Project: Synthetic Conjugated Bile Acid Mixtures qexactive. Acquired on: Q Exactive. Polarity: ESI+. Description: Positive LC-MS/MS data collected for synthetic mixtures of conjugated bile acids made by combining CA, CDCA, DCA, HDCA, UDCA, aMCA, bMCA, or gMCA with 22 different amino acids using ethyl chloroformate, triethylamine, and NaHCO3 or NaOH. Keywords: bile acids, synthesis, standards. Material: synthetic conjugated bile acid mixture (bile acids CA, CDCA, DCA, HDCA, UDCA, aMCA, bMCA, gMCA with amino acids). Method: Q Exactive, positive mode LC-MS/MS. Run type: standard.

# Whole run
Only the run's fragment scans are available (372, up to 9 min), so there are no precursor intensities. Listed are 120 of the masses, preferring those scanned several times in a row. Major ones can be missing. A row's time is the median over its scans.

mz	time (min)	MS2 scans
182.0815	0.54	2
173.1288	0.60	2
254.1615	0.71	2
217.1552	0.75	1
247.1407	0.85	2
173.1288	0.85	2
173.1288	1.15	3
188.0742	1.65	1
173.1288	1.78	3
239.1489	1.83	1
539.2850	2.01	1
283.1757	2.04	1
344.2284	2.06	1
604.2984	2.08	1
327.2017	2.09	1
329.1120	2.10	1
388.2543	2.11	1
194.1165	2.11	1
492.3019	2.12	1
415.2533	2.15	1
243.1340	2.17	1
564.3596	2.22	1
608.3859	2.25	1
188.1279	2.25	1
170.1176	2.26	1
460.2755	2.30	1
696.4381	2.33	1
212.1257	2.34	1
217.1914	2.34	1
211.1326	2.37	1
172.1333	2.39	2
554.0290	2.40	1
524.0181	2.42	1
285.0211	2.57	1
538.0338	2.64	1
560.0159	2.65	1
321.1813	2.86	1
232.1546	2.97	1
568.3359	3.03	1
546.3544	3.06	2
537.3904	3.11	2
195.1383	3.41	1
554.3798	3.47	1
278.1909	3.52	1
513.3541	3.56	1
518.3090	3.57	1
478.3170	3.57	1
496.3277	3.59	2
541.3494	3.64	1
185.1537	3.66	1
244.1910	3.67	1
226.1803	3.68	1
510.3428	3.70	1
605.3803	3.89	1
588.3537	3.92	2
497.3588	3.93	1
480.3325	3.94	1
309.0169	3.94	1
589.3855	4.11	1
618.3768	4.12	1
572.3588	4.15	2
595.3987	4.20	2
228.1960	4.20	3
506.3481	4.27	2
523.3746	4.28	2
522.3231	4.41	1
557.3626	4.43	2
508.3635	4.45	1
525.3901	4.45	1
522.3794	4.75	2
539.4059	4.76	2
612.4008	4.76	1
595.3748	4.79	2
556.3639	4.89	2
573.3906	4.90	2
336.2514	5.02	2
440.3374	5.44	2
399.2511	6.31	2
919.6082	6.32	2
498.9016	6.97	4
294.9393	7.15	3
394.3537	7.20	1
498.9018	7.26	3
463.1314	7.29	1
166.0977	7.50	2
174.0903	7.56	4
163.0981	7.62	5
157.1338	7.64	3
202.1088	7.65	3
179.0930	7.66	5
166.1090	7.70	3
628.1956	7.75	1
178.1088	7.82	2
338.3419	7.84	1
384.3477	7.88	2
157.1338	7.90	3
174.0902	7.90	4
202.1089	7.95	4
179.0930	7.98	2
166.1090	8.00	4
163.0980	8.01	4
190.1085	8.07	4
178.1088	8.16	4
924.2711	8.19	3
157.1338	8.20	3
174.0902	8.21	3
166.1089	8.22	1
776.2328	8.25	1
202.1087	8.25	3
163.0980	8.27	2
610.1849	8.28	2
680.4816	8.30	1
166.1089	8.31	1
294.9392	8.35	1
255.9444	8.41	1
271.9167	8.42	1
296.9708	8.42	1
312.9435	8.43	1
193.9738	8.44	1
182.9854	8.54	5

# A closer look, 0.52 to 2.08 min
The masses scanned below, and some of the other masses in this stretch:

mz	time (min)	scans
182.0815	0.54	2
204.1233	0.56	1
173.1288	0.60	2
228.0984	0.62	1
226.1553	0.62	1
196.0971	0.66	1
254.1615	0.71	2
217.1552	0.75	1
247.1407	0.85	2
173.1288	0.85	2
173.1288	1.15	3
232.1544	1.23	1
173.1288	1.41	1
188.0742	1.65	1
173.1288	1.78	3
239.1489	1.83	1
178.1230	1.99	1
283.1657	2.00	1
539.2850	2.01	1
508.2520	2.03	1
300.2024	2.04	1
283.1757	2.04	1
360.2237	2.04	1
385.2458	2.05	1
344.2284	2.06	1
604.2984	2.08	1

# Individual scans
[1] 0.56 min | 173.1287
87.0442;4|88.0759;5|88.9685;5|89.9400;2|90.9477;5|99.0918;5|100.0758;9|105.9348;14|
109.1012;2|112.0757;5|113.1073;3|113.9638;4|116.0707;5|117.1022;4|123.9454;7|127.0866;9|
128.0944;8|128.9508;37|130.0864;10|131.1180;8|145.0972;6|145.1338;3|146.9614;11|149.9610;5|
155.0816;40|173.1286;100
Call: Tentative composition C8H17N2O2+. This spectrum alone may not be enough to confirm it.

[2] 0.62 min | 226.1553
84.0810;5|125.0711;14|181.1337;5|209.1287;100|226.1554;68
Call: Likely formula C11H19N3O2 ([M+H]+, ion C11H20N3O2+).
Structure candidates for C11H19N3O2 [M+H]+, most likely first:
  NCCCCC1NC(=O)C2CCCN2C1=O (40%)
  other (60%)
Assigned peaks:
  m/z 226.1554 C11H20N3O2+ (precursor)
  m/z 209.1287 C11H17N2O2+ (NH3 lost)
  m/z 181.1337 C10H17N2O+ (CH3NO lost)
  m/z 125.0711 C6H9N2O+
  m/z 84.0810 C5H10N+

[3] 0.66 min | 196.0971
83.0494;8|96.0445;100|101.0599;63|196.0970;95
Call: Composition C10H14NO3+; not identified further.
Structure candidates for C10H13NO3 [M+H]+, most likely first:
  5-(4-oxo-1-pyridinyl)pentanoic acid, O=C(O)CCCCn1ccc(=O)cc1 (14%)
  O=C([O-])CCCC[n+]1cccc(O)c1 (in silico) (3%)
  other (83%)
Assigned peaks:
  m/z 196.0970 C10H14NO3+ (precursor)
  m/z 101.0599 C5H9O2+ (C5H5NO lost)
  m/z 96.0445 C5H6NO+
  m/z 83.0494 C5H7O+

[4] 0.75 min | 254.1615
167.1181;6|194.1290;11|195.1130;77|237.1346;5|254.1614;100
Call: [M+H]+ of C11H19N5O2; a weak lead is Verpacamide A, NC(N)=NCCCC1NC(=O)C2CCCN2C1=O or something close to it.
Assigned peaks:
  m/z 254.1614 C11H20N5O2+ (precursor)
  m/z 237.1346 C11H17N4O2+ (NH3 lost)
  m/z 195.1130 C10H15N2O2+ (CH5N3 lost)
  m/z 194.1290 C10H16N3O+ (CH4N2O lost)
  m/z 167.1181 C9H15N2O+ (C2H5N3O lost)

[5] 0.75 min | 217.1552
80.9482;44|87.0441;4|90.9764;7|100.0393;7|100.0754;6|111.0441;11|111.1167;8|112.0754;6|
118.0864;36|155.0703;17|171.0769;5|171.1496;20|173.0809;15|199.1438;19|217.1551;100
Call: Tentative composition C10H21N2O3+. This spectrum alone may not be enough to confirm it.
Assigned peaks:
  m/z 217.1551 C10H21N2O3+ (precursor)
  m/z 199.1438 C10H19N2O2+ (H2O lost)
  m/z 171.1496 C9H19N2O+ (CH2O2 lost)
  m/z 118.0864 C5H12NO2+ (C5H9NO lost)
  m/z 112.0754 C6H10NO+
  m/z 111.1167 C8H15+
  m/z 111.0441 C6H7O2+
  m/z 100.0754 C5H10NO+
  m/z 100.0393 C4H6NO2+
  m/z 87.0441 C4H7O2+

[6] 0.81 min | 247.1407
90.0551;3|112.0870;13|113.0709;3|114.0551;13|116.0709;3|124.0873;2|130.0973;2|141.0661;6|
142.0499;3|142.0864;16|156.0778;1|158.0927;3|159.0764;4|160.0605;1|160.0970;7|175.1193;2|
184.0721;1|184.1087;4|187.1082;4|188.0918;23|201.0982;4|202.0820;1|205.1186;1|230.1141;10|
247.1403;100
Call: Likely formula C9H18N4O4 ([M+H]+, ion C9H19N4O4+).
Structure candidates for C9H18N4O4 [M+H]+, most likely first:
  CCOC(=O)NC(CCCN=C(N)N)C(=O)O (11%)
  CC(O)C(=O)NC(CCCNC(=N)N)C(=O)O (in silico) (4%)
  3-hydroxypropionyl arginine, N=C(NCCCC(N)C(=O)O)NC(=O)CCO (4%)
  other (81%)
Assigned peaks:
  m/z 247.1403 C9H19N4O4+ (precursor)
  m/z 230.1141 C9H16N3O4+ (NH3 lost)
  m/z 205.1186 C8H17N2O4+ (CH2N2 lost)
  m/z 202.0820 C7H12N3O4+ (C2H7N lost)
  m/z 201.0982 C7H13N4O3+ (C2H6O lost)
  m/z 188.0918 C8H14NO4+ (CH5N3 lost)
  m/z 187.1082 C8H15N2O3+ (CH4N2O lost)
  m/z 184.1087 C8H14N3O2+ (CH5NO2 lost)
  m/z 175.1193 C6H15N4O2+ (C3H4O2 lost)
  m/z 160.0970 C7H14NO3+ (C2H5N3O lost)
  m/z 160.0605 C6H10NO4+ (C3H9N3 lost)
  m/z 159.0764 C6H11N2O3+ (C3H8N2O lost)
  m/z 158.0927 C6H12N3O2+ (C3H7NO2 lost)
  m/z 156.0778 C6H10N3O2+ (C3H9NO2 lost)
  m/z 142.0864 C7H12NO2+
  m/z 142.0499 C6H8NO3+
  m/z 141.0661 C6H9N2O2+
  m/z 130.0973 C5H12N3O+
  m/z 124.0873 C6H10N3+
  m/z 116.0709 C5H10NO2+
  m/z 114.0551 C5H8NO2+
  m/z 113.0709 C5H9N2O+
  m/z 112.0870 C5H10N3+
  m/z 90.0551 C3H8NO2+

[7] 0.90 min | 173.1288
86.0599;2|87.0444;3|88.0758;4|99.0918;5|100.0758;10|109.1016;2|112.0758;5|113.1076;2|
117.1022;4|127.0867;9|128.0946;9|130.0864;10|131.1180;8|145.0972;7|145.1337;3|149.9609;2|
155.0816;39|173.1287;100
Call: Likely formula C8H16N2O2 ([M+H]+, ion C8H17N2O2+).
Structure candidates for C8H16N2O2 [M+H]+, most likely first:
  1-[4-(2-hydroxyethyl)piperazin-1-yl]ethanone, CC(=O)N1CCN(CCO)CC1 (26%)
  CC(=O)C(=O)NCCCCCN (in silico) (3%)
  other (71%)
Assigned peaks:
  m/z 173.1287 C8H17N2O2+ (precursor)
  m/z 145.1337 C7H17N2O+ (CO lost)
  m/z 145.0972 C6H13N2O2+ (C2H4 lost)
  m/z 131.1180 C6H15N2O+ (C2H2O lost)
  m/z 130.0864 C6H12NO2+ (C2H5N lost)
  m/z 127.0867 C6H11N2O+ (C2H6O lost)
  m/z 117.1022 C5H13N2O+ (C3H4O lost)
  m/z 113.1076 C6H13N2+ (C2H4O2 lost)
  m/z 112.0758 C6H10NO+ (C2H7NO lost)
  m/z 100.0758 C5H10NO+ (C3H7NO lost)
  m/z 99.0918 C5H11N2+ (C3H6O2 lost)
  m/z 88.0758 C4H10NO+ (C4H7NO lost)
  m/z 87.0444 C4H7O2+ (C4H10N2 lost)
  m/z 86.0599 C4H8NO+ (C4H9NO lost)

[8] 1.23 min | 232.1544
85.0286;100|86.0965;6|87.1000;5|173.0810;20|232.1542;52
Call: [M+H]+ of CAR 4:0, C11H21NO4 (rule-based lipid annotation).
Assigned peaks:
  m/z 232.1542 C11H22NO4+ (precursor)
  m/z 173.0810 C8H13O4+ (C3H9N lost)
  m/z 86.0965 C5H12N+
  m/z 85.0286 C4H5O2+

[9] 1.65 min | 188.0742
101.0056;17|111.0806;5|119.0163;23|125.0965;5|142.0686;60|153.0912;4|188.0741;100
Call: Composition C8H14NO2S+; not identified further.
Structure candidates for C8H13NO2S [M+H]+, most likely first:
  4-methyl-2-propan-2-yl-5H-1,3-thiazole-4-carboxylic acid, CC(C)C1=NC(C)(C(=O)O)CS1 (26%)
  CCCC1=NC(C)(C(=O)O)CS1 (in silico) (6%)
  other (68%)
Assigned peaks:
  m/z 188.0741 C8H14NO2S+ (precursor)
  m/z 142.0686 C7H12NS+ (CH2O2 lost)
  m/z 125.0965 C8H13O+ (HNOS lost)
  m/z 119.0163 C4H7O2S+ (C4H7N lost)
  m/z 111.0806 C7H11O+ (CH3NOS lost)
  m/z 101.0056 C4H5OS+ (C4H9NO lost)

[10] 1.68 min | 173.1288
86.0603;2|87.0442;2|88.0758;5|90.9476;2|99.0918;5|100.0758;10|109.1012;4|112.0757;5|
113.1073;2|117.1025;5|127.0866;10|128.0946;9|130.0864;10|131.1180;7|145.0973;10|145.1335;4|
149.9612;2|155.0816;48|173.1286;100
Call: Likely formula C8H16N2O2 ([M+H]+, ion C8H17N2O2+).
Structure candidates for C8H16N2O2 [M+H]+, most likely first:
  1-[4-(2-hydroxyethyl)piperazin-1-yl]ethanone, CC(=O)N1CCN(CCO)CC1 (26%)
  CC(=O)C(=O)NCCCCCN (in silico) (3%)
  other (71%)
Assigned peaks:
  m/z 173.1286 C8H17N2O2+ (precursor)
  m/z 145.1335 C7H17N2O+ (CO lost)
  m/z 145.0973 C6H13N2O2+ (C2H4 lost)
  m/z 131.1180 C6H15N2O+ (C2H2O lost)
  m/z 130.0864 C6H12NO2+ (C2H5N lost)
  m/z 127.0866 C6H11N2O+ (C2H6O lost)
  m/z 117.1025 C5H13N2O+ (C3H4O lost)
  m/z 113.1073 C6H13N2+ (C2H4O2 lost)
  m/z 112.0757 C6H10NO+ (C2H7NO lost)
  m/z 100.0758 C5H10NO+ (C3H7NO lost)
  m/z 99.0918 C5H11N2+ (C3H6O2 lost)
  m/z 88.0758 C4H10NO+ (C4H7NO lost)
  m/z 87.0442 C4H7O2+ (C4H10N2 lost)
  m/z 86.0603 C4H8NO+ (C4H9NO lost)

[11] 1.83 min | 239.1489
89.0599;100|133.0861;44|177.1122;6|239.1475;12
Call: [M+H]+ of C10H22O6, probably pentaethylene glycol, OCCOCCOCCOCCOCCO. Class: Organooxygen compounds.
Structure candidates for C10H22O6 [M+H]+, most likely first:
  pentaethylene glycol, OCCOCCOCCOCCOCCO (90%)
  other (10%)
Assigned peaks:
  m/z 239.1475 C10H23O6+ (precursor)
  m/z 177.1122 C8H17O4+ (C2H6O2 lost)
  m/z 133.0861 C6H13O3+
  m/z 89.0599 C4H9O2+

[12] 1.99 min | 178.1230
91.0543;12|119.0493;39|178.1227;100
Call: Composition C11H16NO+; not identified further.
Structure candidates for C11H16NO [M]+, most likely first:
  [(E)-2-(4-hydroxyphenyl)ethenyl]-trimethylazanium, C[N+](C)(C)C=Cc1ccc(O)cc1 (12%)
  trimethyl(phenacyl)azanium, C[N+](C)(C)CC(=O)c1ccccc1 (10%)
  trimethyl-(4-methylbenzoyl)azanium, Cc1ccc(C(=O)[N+](C)(C)C)cc1 (6%)
  (2-formylphenyl)methyl-trimethylazanium, C[N+](C)(C)Cc1ccccc1C=O (5%)
  other (67%)
Assigned peaks:
  m/z 178.1227 C11H16NO+ (precursor)
  m/z 119.0493 C8H7O+ (C3H9N lost)
  m/z 91.0543 C7H7+ (C4H9NO lost)

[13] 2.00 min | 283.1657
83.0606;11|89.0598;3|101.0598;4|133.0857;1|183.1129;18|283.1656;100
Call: C14H23N2O4+ fits the precursor's mass; [M+H]+ of C14H22N2O4. Structure not assigned.
Assigned peaks:
  m/z 283.1656 C14H23N2O4+ (precursor)
  m/z 183.1129 C9H15N2O2+
  m/z 101.0598 C5H9O2+
  m/z 83.0606 C4H7N2+

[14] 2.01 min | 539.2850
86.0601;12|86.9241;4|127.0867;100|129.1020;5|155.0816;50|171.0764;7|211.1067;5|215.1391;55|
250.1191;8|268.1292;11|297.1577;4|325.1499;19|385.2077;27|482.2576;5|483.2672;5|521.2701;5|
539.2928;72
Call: By mass alone: 171.0764 C7H11N2O3+, 155.0816 C7H11N2O2+, 127.0867 C6H11N2O+, 86.0601 C4H8NO+.

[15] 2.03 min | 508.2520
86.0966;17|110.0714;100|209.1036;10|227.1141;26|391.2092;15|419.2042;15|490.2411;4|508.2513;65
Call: Likely formula C22H33N7O7 ([M+H]+, ion C22H34N7O7+). Class: Polypeptides.
Structure candidates for C22H33N7O7 [M+H]+, most likely first:
  CCC(C)C(NC(=O)CNC(=O)C1CCC(=O)N1)C(=O)NC(Cc1cnc[nH]1)C(=O)NC(C)C(=O)O (in silico) (21%)
  other (79%)
Assigned peaks:
  m/z 508.2513 C22H34N7O7+ (precursor)
  m/z 490.2411 C22H32N7O6+ (H2O lost)
  m/z 419.2042 C19H27N6O5+ (C3H7NO2 lost)
  m/z 391.2092 C18H27N6O4+
  m/z 227.1141 C9H15N4O3+
  m/z 209.1036 C9H13N4O2+
  m/z 110.0714 C5H8N3+
  m/z 86.0966 C5H12N+

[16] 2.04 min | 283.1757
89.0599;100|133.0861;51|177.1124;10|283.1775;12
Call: Hexaethylene glycol, C12H26O7, [M+H]+, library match (level 2). SMILES OCCOCCOCCOCCOCCOCCO.
Assigned peaks:
  m/z 283.1775 C12H27O7+ (precursor)
  m/z 177.1124 C8H17O4+
  m/z 133.0861 C6H13O3+
  m/z 89.0599 C4H9O2+

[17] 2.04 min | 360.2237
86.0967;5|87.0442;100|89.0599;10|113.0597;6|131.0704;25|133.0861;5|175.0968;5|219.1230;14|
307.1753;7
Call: By mass alone: 131.0704 C6H11O3+, 113.0597 C6H9O2+, 89.0599 C4H9O2+, 87.0442 C4H7O2+.

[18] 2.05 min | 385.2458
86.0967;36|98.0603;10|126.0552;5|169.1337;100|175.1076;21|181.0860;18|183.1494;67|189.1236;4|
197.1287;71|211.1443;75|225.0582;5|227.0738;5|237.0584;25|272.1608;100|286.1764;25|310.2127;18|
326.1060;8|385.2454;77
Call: Likely formula C18H32N4O5 ([M+H]+, ion C18H33N4O5+). Class: Polypeptides.
Structure candidates for C18H32N4O5 [M+H]+, most likely first:
  CCC(C)C(N)C(=O)N1CCCC1C(=O)NC(C(=O)NCC(=O)O)C(C)C (in silico) (7%)
  CC(C)CC(N)C(=O)N1CCCC1C(=O)NC(C(=O)NCC(=O)O)C(C)C (in silico) (4%)
  other (89%)
Assigned peaks:
  m/z 385.2454 C18H33N4O5+ (precursor)
  m/z 310.2127 C16H28N3O3+ (C2H5NO2 lost)
  m/z 286.1764 C13H24N3O4+ (C5H9NO lost)
  m/z 272.1608 C12H22N3O4+
  m/z 211.1443 C11H19N2O2+
  m/z 197.1287 C10H17N2O2+
  m/z 189.1236 C8H17N2O3+
  m/z 183.1494 C10H19N2O+
  m/z 181.0860 C10H13O3+
  m/z 175.1076 C7H15N2O3+
  m/z 169.1337 C9H17N2O+
  m/z 126.0552 C6H8NO2+
  m/z 98.0603 C5H8NO+
  m/z 86.0967 C5H12N+

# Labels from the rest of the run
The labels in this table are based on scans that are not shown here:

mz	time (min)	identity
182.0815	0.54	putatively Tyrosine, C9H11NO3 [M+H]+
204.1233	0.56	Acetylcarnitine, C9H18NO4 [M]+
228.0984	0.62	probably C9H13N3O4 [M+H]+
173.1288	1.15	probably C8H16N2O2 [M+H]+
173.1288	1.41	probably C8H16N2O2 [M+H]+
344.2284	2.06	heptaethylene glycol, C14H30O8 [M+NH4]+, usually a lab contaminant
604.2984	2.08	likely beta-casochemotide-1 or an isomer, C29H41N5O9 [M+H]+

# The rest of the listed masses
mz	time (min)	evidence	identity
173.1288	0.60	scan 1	tentatively C8H17N2O2+
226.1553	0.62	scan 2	probably C11H19N3O2 [M+H]+
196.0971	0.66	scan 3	C10H14NO3+
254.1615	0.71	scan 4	tentatively Verpacamide A or an isomer, C11H19N5O2 [M+H]+
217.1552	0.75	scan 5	tentatively C10H21N2O3+
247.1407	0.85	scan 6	probably C9H18N4O4 [M+H]+
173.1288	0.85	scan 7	probably C8H16N2O2 [M+H]+
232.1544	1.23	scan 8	CAR 4:0, C11H21NO4 [M+H]+
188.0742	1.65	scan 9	C8H14NO2S+
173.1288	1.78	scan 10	probably C8H16N2O2 [M+H]+
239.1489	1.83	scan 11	likely pentaethylene glycol, C10H22O6 [M+H]+, usually a lab contaminant
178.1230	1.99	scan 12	C11H16NO+
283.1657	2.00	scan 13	probably C14H22N2O4 [M+H]+
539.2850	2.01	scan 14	unknown
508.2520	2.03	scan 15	probably C22H33N7O7 [M+H]+
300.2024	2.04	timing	probably [M+NH4]+ of the molecule that gives 283.1757 (putatively Hexaethylene glycol), usually a lab contaminant
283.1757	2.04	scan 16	putatively Hexaethylene glycol, C12H26O7 [M+H]+, usually a lab contaminant
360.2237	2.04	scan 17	unknown
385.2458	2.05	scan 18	probably C18H32N4O5 [M+H]+

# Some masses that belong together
- At 2.04 min, 2 masses probably come from one molecule, putatively Hexaethylene glycol (C12H26O7), usually a lab contaminant: 283.1757 [M+H]+ and 300.2024 [M+NH4]+.